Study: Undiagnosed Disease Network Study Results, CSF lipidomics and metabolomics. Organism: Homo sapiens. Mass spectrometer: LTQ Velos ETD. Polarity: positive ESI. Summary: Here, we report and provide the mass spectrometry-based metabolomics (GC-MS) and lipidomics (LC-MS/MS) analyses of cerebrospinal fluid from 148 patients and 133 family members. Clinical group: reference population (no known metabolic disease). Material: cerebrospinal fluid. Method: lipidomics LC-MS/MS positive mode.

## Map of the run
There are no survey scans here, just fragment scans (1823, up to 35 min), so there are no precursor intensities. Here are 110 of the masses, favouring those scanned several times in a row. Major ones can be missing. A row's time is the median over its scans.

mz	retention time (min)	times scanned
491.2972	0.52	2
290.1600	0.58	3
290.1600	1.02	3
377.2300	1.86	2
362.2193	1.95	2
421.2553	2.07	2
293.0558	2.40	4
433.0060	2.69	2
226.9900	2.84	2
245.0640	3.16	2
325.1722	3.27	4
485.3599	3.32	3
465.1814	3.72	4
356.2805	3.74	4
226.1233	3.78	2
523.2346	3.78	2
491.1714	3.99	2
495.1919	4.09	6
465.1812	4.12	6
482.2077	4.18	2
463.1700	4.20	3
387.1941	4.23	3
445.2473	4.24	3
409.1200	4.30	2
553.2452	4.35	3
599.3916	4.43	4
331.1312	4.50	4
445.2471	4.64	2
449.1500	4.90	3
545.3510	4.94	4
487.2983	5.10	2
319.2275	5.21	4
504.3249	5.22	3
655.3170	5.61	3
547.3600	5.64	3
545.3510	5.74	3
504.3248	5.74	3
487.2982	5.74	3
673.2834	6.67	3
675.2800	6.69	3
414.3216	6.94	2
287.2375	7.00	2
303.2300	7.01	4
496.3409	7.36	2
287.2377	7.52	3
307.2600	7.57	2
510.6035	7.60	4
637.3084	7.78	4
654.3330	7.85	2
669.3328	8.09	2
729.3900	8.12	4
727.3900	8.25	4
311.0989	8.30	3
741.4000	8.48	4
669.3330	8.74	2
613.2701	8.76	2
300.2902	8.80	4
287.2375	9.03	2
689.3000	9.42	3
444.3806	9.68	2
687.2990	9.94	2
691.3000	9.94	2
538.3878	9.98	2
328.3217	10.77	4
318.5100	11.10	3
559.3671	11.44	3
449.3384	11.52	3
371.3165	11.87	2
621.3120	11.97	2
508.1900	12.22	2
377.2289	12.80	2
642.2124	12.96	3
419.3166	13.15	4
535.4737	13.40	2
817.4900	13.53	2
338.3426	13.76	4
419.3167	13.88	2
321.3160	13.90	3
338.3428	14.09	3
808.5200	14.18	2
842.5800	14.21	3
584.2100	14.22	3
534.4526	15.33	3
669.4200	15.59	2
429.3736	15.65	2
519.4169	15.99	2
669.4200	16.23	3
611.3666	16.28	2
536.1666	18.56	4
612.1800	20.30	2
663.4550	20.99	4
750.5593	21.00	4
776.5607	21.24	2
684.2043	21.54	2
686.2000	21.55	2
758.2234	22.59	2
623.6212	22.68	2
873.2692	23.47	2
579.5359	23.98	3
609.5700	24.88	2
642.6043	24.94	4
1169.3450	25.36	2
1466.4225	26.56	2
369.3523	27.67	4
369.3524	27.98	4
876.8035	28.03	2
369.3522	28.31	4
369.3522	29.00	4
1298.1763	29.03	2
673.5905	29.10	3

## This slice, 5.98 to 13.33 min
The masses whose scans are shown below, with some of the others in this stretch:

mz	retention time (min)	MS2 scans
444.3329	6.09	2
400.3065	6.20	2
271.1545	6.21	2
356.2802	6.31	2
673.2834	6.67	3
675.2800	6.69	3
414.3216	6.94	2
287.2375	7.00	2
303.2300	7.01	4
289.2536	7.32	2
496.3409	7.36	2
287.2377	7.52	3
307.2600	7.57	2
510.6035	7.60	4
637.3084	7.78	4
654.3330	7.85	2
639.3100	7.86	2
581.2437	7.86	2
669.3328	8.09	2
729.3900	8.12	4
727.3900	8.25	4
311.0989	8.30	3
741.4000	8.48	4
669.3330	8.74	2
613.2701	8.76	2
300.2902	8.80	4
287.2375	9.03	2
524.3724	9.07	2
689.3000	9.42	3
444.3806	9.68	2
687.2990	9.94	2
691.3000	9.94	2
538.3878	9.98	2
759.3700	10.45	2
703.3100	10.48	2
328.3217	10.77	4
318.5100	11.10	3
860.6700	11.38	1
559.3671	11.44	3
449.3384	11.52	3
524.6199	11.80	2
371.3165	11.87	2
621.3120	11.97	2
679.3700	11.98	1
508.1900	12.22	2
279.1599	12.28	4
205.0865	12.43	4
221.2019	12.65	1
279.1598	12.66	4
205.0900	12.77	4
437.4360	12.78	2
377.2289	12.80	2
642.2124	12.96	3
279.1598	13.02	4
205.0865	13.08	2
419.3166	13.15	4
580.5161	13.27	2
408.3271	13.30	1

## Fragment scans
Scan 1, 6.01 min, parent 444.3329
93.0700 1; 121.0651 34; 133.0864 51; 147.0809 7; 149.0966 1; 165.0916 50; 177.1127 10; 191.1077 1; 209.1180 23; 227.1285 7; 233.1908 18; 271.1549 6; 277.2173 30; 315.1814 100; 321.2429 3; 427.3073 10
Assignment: Likely CC(C)(C)CC(C)(C)c1ccc(OCCOCCOCCOCCOCCO)cc1 (C24H42O6, [M+NH4]+). Class: Benzene and substituted derivatives.
Possible structures for C24H42O6 [M+NH4]+ (probability): CC(C)(C)CC(C)(C)c1ccc(OCCOCCOCCOCCOCCO)cc1, p=0.71; CCCCCC(C)(C)c1ccc(OCCOCCOCCOCCOCCO)cc1, p=0.04; none of these, p=0.25
Assigned peaks: 121.0651 C8H9O+; 147.0809 C10H11O+; 165.0916 C10H13O2+; 209.1180 C12H17O3+; 227.1285 C12H19O4+; 233.1908 C16H25O+ (piece *CCOc1ccc(C(C)(C)CC(C)(C)C)cc1); 271.1549 C14H23O5+ (loss of C10H23NO); 315.1814 C16H27O6+ (piece *c1ccc(OCCOCCOCCOCCOCCO)cc1)

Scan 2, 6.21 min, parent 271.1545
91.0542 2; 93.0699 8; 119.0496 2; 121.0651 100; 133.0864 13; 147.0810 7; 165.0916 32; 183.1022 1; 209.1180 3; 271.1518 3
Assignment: Ion formula C14H23O5+; adduct and structure open. Class: Phenol ethers.
Assigned peaks: 93.0699 C7H9+ (loss of C7H14O5); 121.0651 C8H9O+ (loss of C6H14O4); 133.0864 C6H13O3+ (loss of C8H10O2); 147.0810 C10H11O+; 165.0916 C10H13O2+ (loss of C4H10O3); 271.1518 C14H23O5+ precursor

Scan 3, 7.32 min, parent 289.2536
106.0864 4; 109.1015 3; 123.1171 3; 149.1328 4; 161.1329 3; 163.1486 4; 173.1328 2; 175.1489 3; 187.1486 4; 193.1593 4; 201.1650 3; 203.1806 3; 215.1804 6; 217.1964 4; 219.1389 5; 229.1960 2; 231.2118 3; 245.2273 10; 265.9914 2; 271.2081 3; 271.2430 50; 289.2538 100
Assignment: Ion formula C20H33O+; adduct and structure open.
Assigned peaks: 109.1015 C8H13+ (loss of C12H20O); 123.1171 C9H15+ (loss of C11H18O); 149.1328 C11H17+ (loss of C9H16O); 161.1329 C12H17+ (loss of C8H16O); 163.1486 C12H19+ (loss of C8H14O); 173.1328 C13H17+ (loss of C7H16O); 175.1489 C13H19+ (loss of C7H14O); 187.1486 C14H19+ (loss of C6H14O); 193.1593 C13H21O+ (loss of C7H12); 201.1650 C15H21+ (loss of C5H12O); 203.1806 C15H23+ (loss of C5H10O); 215.1804 C16H23+ (loss of C4H10O); 229.1960 C17H25+ (loss of C3H8O); 231.2118 C17H27+ (loss of C3H6O); 245.2273 C18H29+ (loss of C2H4O); 271.2430 C20H31+ (loss of H2O); 289.2538 C20H33O+ precursor

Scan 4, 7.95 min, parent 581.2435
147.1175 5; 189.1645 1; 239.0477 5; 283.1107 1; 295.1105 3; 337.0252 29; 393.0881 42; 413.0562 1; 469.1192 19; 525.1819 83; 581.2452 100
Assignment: Level 4: C28H31F2N8O4+.
Assigned peaks: 393.0881 C14H11F2N8O4+ (loss of C14H20); 469.1192 C20H15F2N8O4+ (loss of C8H16); 525.1819 C24H23F2N8O4+ (loss of C4H8); 581.2452 C28H31F2N8O4+ precursor

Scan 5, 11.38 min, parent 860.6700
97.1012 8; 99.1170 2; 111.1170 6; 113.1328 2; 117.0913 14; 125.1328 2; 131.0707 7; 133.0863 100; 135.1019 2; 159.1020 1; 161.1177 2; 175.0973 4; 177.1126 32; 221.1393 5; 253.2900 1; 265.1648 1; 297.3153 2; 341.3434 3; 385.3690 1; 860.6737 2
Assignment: Tentatively CCCCCCCCCCCCCCCCCCOCCOCCOCCOCCOCCOCCOCCOCCOCCOCCOCCOCCOCCO or a related isomer (C44H90O14, [M+NH4]+). Class: Organooxygen compounds.
Assigned peaks: 97.1012 C7H13+; 111.1170 C8H15+; 117.0913 C6H13O2+; 131.0707 C6H11O3+; 133.0863 C6H13O3+; 175.0973 C8H15O4+; 177.1126 C8H17O4+; 221.1393 C10H21O5+; 860.6737 C44H94NO14+ precursor

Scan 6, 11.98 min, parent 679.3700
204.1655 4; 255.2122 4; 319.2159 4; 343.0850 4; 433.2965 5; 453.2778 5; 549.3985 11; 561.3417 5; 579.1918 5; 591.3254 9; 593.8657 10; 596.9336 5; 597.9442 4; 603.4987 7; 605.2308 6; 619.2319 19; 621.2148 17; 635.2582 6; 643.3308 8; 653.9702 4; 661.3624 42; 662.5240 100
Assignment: Ion formula probably C36H55O12+.

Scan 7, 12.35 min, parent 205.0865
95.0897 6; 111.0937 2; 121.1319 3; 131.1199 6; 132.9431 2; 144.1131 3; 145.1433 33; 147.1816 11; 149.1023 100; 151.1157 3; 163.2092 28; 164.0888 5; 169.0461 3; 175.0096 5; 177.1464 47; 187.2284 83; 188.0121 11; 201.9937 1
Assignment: Ion formula probably C12H13O3+. A better scan would help confirm this. Much of the strong signal is not assigned to this ion.

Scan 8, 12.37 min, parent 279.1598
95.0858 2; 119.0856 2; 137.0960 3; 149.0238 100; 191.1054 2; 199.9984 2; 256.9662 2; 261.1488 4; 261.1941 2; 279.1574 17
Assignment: Tentatively Dibutyl phthalate, CCCCOC(=O)c1ccccc1C(=O)OCCCC or a related isomer (C16H22O4, [M+H]+). Class: Benzene and substituted derivatives.
Assigned peaks: 149.0238 C8H5O3+ (loss of C8H18O); 261.1488 C16H21O3+ (loss of H2O); 279.1574 C16H23O4+ precursor

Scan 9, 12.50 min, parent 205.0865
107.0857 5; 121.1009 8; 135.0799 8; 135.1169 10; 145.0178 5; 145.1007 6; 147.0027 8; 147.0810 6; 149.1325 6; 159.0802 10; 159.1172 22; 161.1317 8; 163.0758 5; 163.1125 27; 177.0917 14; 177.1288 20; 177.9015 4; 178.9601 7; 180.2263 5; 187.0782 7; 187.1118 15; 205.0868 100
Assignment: Ion formula probably C12H13O3+. A better scan would help confirm this.

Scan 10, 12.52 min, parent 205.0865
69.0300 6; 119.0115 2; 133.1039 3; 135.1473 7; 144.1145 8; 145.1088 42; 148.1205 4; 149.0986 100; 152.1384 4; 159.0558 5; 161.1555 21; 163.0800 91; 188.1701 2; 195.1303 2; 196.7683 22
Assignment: Ion formula probably C12H13O3+. A better scan would help confirm this. Much of the strong signal is not assigned to this ion.

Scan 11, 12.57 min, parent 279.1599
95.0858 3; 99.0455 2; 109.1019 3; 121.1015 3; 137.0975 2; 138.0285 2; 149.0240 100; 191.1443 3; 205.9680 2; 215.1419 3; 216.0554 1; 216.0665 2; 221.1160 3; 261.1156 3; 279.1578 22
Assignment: Tentatively Dibutyl phthalate, CCCCOC(=O)c1ccccc1C(=O)OCCCC or a related isomer (C16H22O4, [M+H]+). Class: Benzene and substituted derivatives.
Assigned peaks: 149.0240 C8H5O3+ (loss of C8H18O); 279.1578 C16H23O4+ precursor

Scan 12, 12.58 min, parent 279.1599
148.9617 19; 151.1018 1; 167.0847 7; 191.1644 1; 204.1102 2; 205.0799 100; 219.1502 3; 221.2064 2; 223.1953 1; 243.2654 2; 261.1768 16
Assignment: Ion formula probably C16H23O4+. A better scan would help confirm this. Much of the strong signal is not assigned to this ion.

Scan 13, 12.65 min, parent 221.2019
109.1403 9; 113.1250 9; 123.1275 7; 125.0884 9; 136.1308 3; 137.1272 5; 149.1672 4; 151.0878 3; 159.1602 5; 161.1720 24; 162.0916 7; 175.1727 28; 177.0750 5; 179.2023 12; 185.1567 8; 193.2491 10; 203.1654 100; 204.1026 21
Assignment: Ion formula probably C14H25N2+. A better scan would help confirm this.

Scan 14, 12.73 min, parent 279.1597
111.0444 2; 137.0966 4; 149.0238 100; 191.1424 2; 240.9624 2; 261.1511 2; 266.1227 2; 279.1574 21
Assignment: Tentatively Dibutyl phthalate, CCCCOC(=O)c1ccccc1C(=O)OCCCC or a related isomer (C16H22O4, [M+H]+). Class: Benzene and substituted derivatives.
Assigned peaks: 149.0238 C8H5O3+ (loss of C8H18O); 279.1574 C16H23O4+ precursor

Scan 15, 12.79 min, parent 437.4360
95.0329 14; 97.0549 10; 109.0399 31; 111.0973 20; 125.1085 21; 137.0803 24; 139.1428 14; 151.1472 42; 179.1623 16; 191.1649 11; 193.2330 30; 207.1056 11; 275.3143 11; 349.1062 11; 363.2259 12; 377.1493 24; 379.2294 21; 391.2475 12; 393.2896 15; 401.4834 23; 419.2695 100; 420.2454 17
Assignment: Ion formula C29H57O2+; adduct and structure open. A better scan would help confirm this. Much of the strong signal is not assigned to this ion.

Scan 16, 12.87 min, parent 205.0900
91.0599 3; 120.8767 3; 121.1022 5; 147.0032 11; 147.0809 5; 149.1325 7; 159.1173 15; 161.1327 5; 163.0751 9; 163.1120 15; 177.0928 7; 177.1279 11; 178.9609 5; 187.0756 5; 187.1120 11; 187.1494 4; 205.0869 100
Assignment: Not annotated.

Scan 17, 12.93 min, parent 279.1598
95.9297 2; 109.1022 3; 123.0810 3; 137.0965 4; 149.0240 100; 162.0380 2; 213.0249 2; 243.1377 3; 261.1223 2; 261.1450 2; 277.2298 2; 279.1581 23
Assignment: Tentatively Dibutyl phthalate, CCCCOC(=O)c1ccccc1C(=O)OCCCC or a related isomer (C16H22O4, [M+H]+). Class: Benzene and substituted derivatives.
Assigned peaks: 149.0240 C8H5O3+ (loss of C8H18O); 279.1581 C16H23O4+ precursor

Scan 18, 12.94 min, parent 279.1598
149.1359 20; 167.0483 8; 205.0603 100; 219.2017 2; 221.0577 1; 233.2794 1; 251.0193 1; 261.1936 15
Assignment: Ion formula C16H23O4+; adduct and structure open. A better scan would help confirm this. Much of the strong signal is not assigned to this ion.

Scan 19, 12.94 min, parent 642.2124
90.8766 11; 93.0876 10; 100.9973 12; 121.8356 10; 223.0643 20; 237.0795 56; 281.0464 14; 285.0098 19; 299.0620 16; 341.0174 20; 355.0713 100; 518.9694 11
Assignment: Likely siloxane background ion.

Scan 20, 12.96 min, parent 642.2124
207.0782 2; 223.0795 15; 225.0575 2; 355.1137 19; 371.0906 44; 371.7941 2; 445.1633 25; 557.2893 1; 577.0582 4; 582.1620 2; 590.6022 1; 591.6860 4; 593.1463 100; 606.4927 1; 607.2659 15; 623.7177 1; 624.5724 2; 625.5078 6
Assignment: Likely siloxane background ion. A better scan would help confirm this.

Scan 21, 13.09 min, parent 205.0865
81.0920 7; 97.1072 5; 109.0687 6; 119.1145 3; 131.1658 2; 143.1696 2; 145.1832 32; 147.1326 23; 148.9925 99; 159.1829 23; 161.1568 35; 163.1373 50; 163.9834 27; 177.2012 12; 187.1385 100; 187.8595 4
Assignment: Ion formula probably C12H13O3+. A better scan would help confirm this. Much of the strong signal is not assigned to this ion.

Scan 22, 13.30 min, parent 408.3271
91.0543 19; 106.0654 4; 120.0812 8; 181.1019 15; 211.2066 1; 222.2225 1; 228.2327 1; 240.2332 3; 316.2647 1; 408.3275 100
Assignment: Tentatively N,N-dibenzyltetradecanamide, CCCCCCCCCCCCCC(=O)N(Cc1ccccc1)Cc1ccccc1 or a related isomer (C28H41NO, [M+H]+). Class: Benzene and substituted derivatives.
Assigned peaks: 91.0543 C7H7+; 106.0654 C7H8N+; 120.0812 C8H10N+; 181.1019 C14H13+; 222.2225 C15H28N+ (loss of C13H14O); 240.2332 C15H30NO+ (loss of C13H12); 316.2647 C21H34NO+ (loss of C7H8); 408.3275 C28H42NO+ precursor

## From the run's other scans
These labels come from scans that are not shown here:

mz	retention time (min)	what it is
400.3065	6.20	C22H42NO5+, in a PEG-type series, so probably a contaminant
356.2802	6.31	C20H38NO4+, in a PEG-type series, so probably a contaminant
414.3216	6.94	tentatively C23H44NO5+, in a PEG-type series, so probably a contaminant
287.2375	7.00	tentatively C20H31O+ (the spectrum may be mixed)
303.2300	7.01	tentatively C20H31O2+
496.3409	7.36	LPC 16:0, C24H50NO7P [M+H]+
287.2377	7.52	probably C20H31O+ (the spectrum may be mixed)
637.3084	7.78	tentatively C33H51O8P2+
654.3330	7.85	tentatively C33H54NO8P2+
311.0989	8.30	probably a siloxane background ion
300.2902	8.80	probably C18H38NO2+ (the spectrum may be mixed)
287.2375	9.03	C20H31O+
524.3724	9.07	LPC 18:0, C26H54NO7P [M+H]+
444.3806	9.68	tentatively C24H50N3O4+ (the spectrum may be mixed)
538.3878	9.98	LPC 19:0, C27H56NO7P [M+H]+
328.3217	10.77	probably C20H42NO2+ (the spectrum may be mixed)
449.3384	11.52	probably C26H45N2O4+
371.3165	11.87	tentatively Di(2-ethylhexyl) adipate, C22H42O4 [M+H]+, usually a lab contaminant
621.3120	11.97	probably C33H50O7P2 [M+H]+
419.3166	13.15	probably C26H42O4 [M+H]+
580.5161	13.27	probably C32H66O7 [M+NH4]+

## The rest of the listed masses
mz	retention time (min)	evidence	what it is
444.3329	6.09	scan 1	likely CC(C)(C)CC(C)(C)c1ccc(OCCOCCOCCOCCOCCO)cc1, C24H42O6 [M+NH4]+, usually a lab contaminant
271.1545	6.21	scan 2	C14H23O5+
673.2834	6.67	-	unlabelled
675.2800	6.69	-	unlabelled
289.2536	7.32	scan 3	C20H33O+
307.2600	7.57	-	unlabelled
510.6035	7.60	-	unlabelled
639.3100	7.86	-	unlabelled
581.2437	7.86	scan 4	C28H31F2N8O4+
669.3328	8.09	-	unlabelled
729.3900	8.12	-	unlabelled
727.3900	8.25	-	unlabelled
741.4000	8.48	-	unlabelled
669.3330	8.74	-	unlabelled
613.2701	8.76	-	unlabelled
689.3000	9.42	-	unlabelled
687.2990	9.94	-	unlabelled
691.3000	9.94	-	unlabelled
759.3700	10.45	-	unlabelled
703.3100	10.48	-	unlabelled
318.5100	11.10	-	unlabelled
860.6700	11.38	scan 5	tentatively CCCCCCCCCCCCCCCCCCOCCOCCOCCOCCOCCOCCOCCOCCOCCOCCOCCOCCOCCO or an isomer, C44H90O14 [M+NH4]+, usually a lab contaminant
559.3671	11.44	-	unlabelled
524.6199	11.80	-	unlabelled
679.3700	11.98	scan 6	tentatively C36H55O12+
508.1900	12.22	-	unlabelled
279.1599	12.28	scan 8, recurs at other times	tentatively Dibutyl phthalate or an isomer, C16H22O4 [M+H]+, usually a lab contaminant (perhaps background, or a peak's tail)
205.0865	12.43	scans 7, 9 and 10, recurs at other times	tentatively C12H13O3+ (the spectrum may be mixed) (perhaps background, or a peak's tail)
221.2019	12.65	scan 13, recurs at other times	tentatively C14H25N2+ (perhaps background, or a peak's tail)
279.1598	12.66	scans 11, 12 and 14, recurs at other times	tentatively Dibutyl phthalate or an isomer, C16H22O4 [M+H]+, usually a lab contaminant (perhaps background, or a peak's tail)
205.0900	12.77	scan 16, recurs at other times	unlabelled (perhaps background, or a peak's tail)
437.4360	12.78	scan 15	probably C29H57O2+ (the spectrum may be mixed)
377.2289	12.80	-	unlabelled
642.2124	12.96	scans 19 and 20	probably a siloxane background ion
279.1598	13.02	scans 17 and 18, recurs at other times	tentatively Dibutyl phthalate or an isomer, C16H22O4 [M+H]+, usually a lab contaminant (perhaps background, or a peak's tail)
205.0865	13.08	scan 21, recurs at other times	tentatively C12H13O3+ (the spectrum may be mixed) (perhaps background, or a peak's tail)
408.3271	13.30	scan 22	tentatively N,N-dibenzyltetradecanamide or an isomer, C28H41NO [M+H]+